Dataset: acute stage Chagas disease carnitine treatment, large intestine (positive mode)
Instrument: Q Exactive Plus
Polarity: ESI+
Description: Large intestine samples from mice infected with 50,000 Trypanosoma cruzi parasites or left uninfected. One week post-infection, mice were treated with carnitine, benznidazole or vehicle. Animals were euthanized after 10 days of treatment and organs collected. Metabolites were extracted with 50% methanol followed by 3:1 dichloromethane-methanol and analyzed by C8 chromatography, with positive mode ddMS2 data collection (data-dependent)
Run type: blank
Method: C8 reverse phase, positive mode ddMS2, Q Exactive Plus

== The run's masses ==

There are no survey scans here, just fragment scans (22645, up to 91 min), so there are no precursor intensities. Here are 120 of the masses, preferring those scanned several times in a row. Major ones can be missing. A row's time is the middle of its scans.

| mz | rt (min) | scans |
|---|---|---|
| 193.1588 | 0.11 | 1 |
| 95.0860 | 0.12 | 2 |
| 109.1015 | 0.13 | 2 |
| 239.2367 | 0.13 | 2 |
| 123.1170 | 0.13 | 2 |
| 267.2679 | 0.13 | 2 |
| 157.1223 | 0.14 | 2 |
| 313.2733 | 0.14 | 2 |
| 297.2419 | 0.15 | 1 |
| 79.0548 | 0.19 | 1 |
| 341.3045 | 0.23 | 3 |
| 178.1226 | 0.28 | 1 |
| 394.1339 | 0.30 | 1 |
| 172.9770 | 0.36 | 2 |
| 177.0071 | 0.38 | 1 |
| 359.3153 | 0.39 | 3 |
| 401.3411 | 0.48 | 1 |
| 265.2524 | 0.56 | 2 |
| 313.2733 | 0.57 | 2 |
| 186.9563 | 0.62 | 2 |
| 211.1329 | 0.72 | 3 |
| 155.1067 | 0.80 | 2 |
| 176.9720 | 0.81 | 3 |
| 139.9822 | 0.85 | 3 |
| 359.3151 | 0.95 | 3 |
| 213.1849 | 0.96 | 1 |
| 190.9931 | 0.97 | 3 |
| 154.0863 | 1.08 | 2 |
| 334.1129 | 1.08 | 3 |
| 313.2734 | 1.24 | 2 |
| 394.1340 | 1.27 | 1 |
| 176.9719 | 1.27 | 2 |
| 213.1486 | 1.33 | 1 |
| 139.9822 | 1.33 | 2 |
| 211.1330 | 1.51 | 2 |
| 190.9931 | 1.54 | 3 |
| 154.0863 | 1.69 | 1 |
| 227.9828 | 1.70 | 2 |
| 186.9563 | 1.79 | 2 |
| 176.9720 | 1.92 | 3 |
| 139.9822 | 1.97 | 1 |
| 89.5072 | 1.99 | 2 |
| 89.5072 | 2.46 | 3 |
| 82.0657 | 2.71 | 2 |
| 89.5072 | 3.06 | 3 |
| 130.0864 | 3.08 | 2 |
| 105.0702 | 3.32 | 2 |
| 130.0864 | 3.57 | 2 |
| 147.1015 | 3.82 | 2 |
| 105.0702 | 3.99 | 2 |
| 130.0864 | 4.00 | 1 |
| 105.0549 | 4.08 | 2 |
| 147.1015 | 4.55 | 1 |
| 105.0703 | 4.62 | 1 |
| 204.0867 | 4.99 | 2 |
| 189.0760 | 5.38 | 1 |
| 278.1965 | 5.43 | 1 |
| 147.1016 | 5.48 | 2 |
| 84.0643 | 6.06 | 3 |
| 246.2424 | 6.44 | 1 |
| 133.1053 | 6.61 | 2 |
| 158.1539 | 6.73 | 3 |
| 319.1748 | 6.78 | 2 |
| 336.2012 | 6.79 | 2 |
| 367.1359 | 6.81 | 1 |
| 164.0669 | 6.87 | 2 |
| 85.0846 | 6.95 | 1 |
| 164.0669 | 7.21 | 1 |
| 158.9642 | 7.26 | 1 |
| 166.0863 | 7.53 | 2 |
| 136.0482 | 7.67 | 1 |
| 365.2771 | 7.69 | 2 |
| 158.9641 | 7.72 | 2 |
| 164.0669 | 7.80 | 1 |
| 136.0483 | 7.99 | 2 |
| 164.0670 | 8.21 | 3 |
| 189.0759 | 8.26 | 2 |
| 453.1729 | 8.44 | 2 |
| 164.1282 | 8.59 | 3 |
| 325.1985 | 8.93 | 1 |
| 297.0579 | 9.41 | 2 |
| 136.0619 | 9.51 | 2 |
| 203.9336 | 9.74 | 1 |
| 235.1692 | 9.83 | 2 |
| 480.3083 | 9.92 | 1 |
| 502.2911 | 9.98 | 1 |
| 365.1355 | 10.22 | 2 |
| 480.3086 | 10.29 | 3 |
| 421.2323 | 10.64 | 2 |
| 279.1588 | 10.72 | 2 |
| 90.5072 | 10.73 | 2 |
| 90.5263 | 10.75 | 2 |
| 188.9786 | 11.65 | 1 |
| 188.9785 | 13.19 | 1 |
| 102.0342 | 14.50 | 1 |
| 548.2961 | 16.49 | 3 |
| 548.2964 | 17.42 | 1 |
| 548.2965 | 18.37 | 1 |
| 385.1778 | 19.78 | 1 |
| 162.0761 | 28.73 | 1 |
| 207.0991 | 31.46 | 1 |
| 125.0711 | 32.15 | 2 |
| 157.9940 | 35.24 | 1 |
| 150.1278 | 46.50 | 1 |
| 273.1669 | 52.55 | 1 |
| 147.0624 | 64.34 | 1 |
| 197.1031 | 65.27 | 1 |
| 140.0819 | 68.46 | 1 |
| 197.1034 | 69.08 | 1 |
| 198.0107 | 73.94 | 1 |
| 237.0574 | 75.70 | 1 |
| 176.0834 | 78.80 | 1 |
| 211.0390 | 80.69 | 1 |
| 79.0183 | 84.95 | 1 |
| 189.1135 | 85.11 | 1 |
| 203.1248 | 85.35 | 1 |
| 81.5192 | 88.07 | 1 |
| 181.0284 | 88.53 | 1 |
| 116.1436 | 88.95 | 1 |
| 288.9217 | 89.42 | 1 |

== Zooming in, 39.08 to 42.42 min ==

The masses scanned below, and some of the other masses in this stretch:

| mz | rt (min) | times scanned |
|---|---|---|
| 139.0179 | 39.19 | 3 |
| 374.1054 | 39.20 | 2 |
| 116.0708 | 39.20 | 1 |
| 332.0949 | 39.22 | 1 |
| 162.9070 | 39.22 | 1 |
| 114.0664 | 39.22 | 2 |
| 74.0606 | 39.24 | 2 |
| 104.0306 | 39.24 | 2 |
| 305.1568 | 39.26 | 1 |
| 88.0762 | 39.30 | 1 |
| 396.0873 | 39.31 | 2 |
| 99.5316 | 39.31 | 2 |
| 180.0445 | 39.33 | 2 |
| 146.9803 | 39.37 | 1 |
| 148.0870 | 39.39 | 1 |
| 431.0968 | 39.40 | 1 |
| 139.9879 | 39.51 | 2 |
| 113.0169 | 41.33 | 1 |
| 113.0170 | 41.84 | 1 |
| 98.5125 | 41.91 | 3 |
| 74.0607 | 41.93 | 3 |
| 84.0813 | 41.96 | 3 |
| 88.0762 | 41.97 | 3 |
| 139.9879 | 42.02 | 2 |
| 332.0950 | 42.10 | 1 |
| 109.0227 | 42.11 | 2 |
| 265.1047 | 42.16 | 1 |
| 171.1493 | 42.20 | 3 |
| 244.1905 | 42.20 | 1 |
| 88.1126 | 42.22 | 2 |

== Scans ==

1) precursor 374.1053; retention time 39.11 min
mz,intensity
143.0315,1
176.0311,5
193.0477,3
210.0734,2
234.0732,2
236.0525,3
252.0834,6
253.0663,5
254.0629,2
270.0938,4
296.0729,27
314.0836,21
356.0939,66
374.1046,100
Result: C13H21NNaO10+; most likely C13H21NO10 as [M+Na]+. No structure assigned.

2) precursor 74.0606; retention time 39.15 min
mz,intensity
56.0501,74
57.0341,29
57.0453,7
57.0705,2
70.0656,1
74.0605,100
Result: Tentative composition C3H8NO+.
Possible structures for C3H7NO [M+H]+ (probability):
2-aminoprop-2-en-1-ol, C=C(N)CO (0.09)
N-Methylacetamide, CNC(C)=O (0.08)
Propanamide, CCC(N)=O (0.07)
Aminoacetone, CC(=O)CN (0.06)
3-aminoprop-2-en-1-ol, NC=CCO (0.06)
none of these (0.64)
Fragment ions:
56.0501 C3H6N+ (H2O lost)
57.0341 C3H5O+ (NH3 lost)
74.0605 C3H8NO+ precursor

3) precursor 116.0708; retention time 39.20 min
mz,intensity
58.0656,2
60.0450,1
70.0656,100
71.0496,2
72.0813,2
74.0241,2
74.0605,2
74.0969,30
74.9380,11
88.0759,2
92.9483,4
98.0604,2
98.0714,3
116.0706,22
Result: [M+H]+ of C5H9NO2; probably Proline, O=C(O)C1CCCN1 or a near isomer. Class: Carboxylic acids and derivatives.
Possible structures for C5H9NO2 [M+H]+ (probability):
Proline, O=C(O)C1CCCN1 (0.40)
2-(prop-1-enylamino)acetic acid, CC=CNCC(=O)O (0.03)
none of these (0.57)
Fragment ions:
70.0656 C4H8N+ (CH2O2 lost)
116.0706 C5H10NO2+ precursor

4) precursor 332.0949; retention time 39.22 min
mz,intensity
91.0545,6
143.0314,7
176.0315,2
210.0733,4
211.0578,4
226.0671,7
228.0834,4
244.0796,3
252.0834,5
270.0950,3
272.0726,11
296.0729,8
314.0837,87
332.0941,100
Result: [M+Na]+ of C11H19NO9; a weak lead is CC(=O)NC1CC(O)(C(=O)O)OC(C(O)C(O)CO)C1O or something close to it. Class: Organooxygen compounds.
Fragment ions:
91.0545 C7H7+
143.0314 C4H8NaO4+
210.0733 C8H13NNaO4+
211.0578 C8H12NaO5+
228.0834 C8H15NNaO5+
252.0834 C10H15NNaO5+ (CH4O4 lost)
314.0837 C11H17NNaO8+ (H2O lost)
332.0941 C11H19NNaO9+ precursor

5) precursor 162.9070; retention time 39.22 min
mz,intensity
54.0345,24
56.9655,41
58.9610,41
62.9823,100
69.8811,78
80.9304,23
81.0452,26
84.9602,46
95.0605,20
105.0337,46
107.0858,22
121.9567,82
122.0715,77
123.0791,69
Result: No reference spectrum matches. No formula scored well.

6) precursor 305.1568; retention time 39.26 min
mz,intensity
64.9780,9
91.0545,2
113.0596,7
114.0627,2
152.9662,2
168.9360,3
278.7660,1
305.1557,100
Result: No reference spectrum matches. No formula scored well. Fragments with one fitting formula: 113.0596 C6H9O2+, 91.0545 C7H7+. Often a marker: 91.0545 (benzyl or tropylium); isomers are possible.

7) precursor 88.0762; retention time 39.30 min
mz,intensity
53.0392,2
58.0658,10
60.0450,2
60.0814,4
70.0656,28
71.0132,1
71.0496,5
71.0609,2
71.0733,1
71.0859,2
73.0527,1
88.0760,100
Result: C4H10NO+; most likely C4H9NO as [M+H]+. No structure assigned.
Possible structures for C4H9NO [M+H]+ (probability):
2-methylazetidin-2-ol, CC1(O)CCN1 (0.07)
3-aminobut-3-en-2-ol, C=C(N)C(C)O (0.05)
1-imino-2-methylpropan-2-ol, CC(C)(O)C=N (0.03)
none of these (0.85)
Fragment ions:
53.0392 C4H5+ (H2O + NH3 lost)
58.0658 C3H8N+ (CH2O lost)
60.0450 C2H6NO+ (C2H4 lost)
60.0814 C3H10N+ (CO lost)
70.0656 C4H8N+ (H2O lost)
71.0496 C4H7O+ (NH3 lost)
88.0760 C4H10NO+ precursor

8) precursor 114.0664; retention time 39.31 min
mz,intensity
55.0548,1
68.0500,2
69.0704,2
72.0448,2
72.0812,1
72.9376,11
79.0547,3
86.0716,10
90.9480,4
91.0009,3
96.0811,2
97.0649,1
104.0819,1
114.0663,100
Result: Composition C4H8N3O+; not identified further.

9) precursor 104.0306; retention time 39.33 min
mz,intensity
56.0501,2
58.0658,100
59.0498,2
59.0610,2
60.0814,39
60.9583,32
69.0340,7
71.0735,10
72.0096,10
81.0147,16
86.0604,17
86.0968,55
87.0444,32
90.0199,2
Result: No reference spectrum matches. No formula scored well.

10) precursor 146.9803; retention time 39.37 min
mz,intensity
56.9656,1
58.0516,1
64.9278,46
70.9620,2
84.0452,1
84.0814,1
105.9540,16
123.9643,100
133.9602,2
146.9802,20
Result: Likely inorganic or metal-containing ion.

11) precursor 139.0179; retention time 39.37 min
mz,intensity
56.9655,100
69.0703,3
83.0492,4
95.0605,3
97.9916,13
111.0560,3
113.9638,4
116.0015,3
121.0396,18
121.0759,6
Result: Probably not a sample metabolite as such: calcium adduct ion, CaC4H7N2O+. This scan alone may not settle the call.

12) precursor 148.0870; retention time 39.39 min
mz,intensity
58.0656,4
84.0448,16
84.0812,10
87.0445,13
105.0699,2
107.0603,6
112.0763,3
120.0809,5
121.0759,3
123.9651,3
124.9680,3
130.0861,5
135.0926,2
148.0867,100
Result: Tentative composition C8H10N3+. May be an in-source fragment.

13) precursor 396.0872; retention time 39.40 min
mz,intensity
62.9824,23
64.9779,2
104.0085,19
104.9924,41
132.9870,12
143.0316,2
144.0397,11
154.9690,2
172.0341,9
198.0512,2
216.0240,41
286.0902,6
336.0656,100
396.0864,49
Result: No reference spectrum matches. No formula scored well. Precursor loses C2H4O2 to 336.0656, C6H12O6 to 216.0240.

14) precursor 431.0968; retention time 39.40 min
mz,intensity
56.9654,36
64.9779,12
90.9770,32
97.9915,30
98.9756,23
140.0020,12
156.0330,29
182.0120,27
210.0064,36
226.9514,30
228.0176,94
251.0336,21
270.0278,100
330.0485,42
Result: Probably not a sample metabolite as such: calcium adduct ion, CaC15H23N2O10+.

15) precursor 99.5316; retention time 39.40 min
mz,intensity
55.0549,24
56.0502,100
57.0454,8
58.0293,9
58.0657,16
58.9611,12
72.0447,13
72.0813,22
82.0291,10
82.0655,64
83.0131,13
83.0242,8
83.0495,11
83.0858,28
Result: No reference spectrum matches. No formula scored well.

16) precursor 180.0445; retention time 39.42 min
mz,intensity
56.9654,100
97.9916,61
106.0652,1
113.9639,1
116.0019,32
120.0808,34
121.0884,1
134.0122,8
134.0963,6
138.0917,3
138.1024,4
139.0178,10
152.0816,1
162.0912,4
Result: Probably not a sample metabolite as such: calcium adduct ion, CaC6H10N3O+.

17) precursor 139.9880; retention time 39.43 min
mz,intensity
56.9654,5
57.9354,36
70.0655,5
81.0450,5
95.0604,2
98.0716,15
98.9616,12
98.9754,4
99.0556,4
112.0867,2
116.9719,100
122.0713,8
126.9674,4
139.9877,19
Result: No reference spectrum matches. No formula scored well.

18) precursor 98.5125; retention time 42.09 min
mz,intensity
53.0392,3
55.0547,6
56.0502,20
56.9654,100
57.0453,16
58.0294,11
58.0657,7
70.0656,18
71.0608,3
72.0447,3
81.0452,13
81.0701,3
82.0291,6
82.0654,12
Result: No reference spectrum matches. No formula scored well.

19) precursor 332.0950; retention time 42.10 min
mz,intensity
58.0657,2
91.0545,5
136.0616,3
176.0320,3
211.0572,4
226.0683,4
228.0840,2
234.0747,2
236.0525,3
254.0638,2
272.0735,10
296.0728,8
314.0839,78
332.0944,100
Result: [M+Na]+ of C11H19NO9; a weak lead is CC(=O)NC1CC(O)(C(=O)O)OC(C(O)C(O)CO)C1O or something close to it.
Fragment ions:
91.0545 C7H7+
211.0572 C8H12NaO5+
226.0683 C8H13NNaO5+
272.0735 C9H15NNaO7+ (C2H4O2 lost)
314.0839 C11H17NNaO8+ (H2O lost)
332.0944 C11H19NNaO9+ precursor

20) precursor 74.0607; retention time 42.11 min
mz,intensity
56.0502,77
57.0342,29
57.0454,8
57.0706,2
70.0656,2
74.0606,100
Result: Tentative composition C3H8NO+.
Possible structures for C3H7NO [M+H]+ (probability):
2-aminoprop-2-en-1-ol, C=C(N)CO (0.15)
N-Methylacetamide, CNC(C)=O (0.11)
Propanamide, CCC(N)=O (0.09)
3-aminoprop-2-en-1-ol, NC=CCO (0.08)
Aminoacetone, CC(=O)CN (0.07)
none of these (0.50)
Fragment ions:
56.0502 C3H6N+ (H2O lost)
57.0342 C3H5O+ (NH3 lost)
74.0606 C3H8NO+ precursor

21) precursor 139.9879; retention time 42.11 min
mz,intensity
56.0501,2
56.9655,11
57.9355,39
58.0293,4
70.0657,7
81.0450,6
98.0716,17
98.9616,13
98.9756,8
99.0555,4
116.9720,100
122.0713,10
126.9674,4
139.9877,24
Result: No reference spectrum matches. No formula scored well.

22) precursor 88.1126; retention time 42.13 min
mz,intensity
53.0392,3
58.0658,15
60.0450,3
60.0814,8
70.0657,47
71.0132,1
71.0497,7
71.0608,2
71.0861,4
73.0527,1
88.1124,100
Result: C5H14N+; most likely C5H13N as [M+H]+. No structure assigned.

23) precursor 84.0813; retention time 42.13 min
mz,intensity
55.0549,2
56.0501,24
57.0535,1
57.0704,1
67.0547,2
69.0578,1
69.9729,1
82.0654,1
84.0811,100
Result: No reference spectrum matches. No formula scored well. Precursor loses C2H4 to 56.0501. Fragments with one fitting formula: 67.0547 C5H7+.

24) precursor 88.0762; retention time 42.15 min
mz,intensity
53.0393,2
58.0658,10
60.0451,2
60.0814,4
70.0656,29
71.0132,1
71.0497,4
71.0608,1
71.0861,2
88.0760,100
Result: C4H10NO+; most likely C4H9NO as [M+H]+. No structure assigned.
Possible structures for C4H9NO [M+H]+ (probability):
2-methylazetidin-2-ol, CC1(O)CCN1 (0.07)
3-aminobut-3-en-2-ol, C=C(N)C(C)O (0.05)
1-imino-2-methylpropan-2-ol, CC(C)(O)C=N (0.03)
none of these (0.85)
Fragment ions:
53.0393 C4H5+ (H2O + NH3 lost)
58.0658 C3H8N+ (CH2O lost)
60.0451 C2H6NO+ (C2H4 lost)
60.0814 C3H10N+ (CO lost)
70.0656 C4H8N+ (H2O lost)
71.0497 C4H7O+ (NH3 lost)
88.0760 C4H10NO+ precursor

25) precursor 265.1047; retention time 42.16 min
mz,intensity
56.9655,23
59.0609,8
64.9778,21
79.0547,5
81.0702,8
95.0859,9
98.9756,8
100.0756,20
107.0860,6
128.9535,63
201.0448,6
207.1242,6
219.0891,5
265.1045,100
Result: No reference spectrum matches. No formula scored well. Fragments with one fitting formula: 107.0860 C8H11+, 100.0756 C5H10NO+, 95.0859 C7H11+, 81.0702 C6H9+, 79.0547 C6H7+.

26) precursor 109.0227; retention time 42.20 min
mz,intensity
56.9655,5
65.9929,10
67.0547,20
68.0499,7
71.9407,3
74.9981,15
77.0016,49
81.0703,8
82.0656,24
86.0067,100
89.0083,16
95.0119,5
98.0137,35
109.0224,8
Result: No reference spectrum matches. No formula scored well.

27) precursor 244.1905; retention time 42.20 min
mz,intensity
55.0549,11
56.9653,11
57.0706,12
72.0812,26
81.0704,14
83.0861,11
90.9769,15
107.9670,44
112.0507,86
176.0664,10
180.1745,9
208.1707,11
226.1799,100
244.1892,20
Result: Composition C13H26NO3+; not identified further.

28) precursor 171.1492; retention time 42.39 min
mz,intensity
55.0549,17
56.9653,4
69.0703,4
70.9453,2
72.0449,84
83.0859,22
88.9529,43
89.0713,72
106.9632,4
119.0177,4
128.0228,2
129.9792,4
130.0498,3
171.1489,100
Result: [M+H]+ of C9H18N2O; best candidate, uncertain: 3-Cyclohexyl-1,1-dimethylurea, CN(C)C(=O)NC1CCCCC1.
Possible structures for C9H18N2O [M+H]+ (probability):
3-Cyclohexyl-1,1-dimethylurea, CN(C)C(=O)NC1CCCCC1 (0.56)
none of these (0.44)
Fragment ions:
55.0549 C4H7+
69.0703 C5H9+
72.0449 C3H6NO+ (C6H13N lost)
83.0859 C6H11+ (C3H8N2O lost)
89.0713 C3H9N2O+ (C6H10 lost)
171.1489 C9H19N2O+ precursor

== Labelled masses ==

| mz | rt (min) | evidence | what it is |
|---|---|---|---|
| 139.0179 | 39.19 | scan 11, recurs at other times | probably a calcium adduct ion (perhaps background, or a peak's tail) |
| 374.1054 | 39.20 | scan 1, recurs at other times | probably C13H21NO10 [M+Na]+ (perhaps background, or a peak's tail) |
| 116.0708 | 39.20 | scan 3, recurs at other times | likely Proline or an isomer, C5H9NO2 [M+H]+ (perhaps background, or a peak's tail) |
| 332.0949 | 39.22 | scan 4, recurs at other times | tentatively CC(=O)NC1CC(O)(C(=O)O)OC(C(O)C(O)CO)C1O or an isomer, C11H19NO9 [M+Na]+ (perhaps background, or a peak's tail) |
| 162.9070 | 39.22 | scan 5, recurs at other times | unknown (perhaps background, or a peak's tail) |
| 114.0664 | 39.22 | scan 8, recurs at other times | probably C4H8N3O+ (perhaps background, or a peak's tail) |
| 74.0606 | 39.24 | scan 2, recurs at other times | tentatively C3H8NO+ (perhaps background, or a peak's tail) |
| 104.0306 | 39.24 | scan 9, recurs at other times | unknown (perhaps background, or a peak's tail) |
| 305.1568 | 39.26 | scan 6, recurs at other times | unknown (perhaps background, or a peak's tail) |
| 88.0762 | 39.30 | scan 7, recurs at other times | probably C4H9NO [M+H]+ (perhaps background, or a peak's tail) |
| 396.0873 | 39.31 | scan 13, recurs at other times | unknown (perhaps background, or a peak's tail) |
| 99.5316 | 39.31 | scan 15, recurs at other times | unknown (perhaps background, or a peak's tail) |
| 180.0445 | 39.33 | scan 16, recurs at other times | probably a calcium adduct ion (perhaps background, or a peak's tail) |
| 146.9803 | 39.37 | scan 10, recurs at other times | probably an inorganic or metal-containing ion (perhaps background, or a peak's tail) |
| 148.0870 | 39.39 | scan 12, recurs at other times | tentatively C8H10N3+ (perhaps background, or a peak's tail) |
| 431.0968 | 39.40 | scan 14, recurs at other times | probably a calcium adduct ion (perhaps background, or a peak's tail) |
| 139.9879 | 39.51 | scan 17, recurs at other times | unknown (perhaps background, or a peak's tail) |
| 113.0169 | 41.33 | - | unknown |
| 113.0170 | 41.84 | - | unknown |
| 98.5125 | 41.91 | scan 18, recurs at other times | unknown (perhaps background, or a peak's tail) |
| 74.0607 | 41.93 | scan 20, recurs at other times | tentatively C3H8NO+ (perhaps background, or a peak's tail) |
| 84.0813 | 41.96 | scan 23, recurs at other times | unknown (perhaps background, or a peak's tail) |
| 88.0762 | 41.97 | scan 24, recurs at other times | probably C4H9NO [M+H]+ (perhaps background, or a peak's tail) |
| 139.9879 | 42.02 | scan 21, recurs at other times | unknown (perhaps background, or a peak's tail) |
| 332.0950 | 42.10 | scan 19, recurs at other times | tentatively CC(=O)NC1CC(O)(C(=O)O)OC(C(O)C(O)CO)C1O or an isomer, C11H19NO9 [M+Na]+ (perhaps background, or a peak's tail) |
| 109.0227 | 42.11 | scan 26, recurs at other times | unknown (perhaps background, or a peak's tail) |
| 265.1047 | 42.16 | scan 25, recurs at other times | unknown (perhaps background, or a peak's tail) |
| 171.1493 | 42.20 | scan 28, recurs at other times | tentatively 3-Cyclohexyl-1,1-dimethylurea, C9H18N2O [M+H]+ (perhaps background, or a peak's tail) |
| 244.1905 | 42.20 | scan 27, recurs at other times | probably C13H26NO3+ (perhaps background, or a peak's tail) |
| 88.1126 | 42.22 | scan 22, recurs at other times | probably C5H13N [M+H]+ (perhaps background, or a peak's tail) |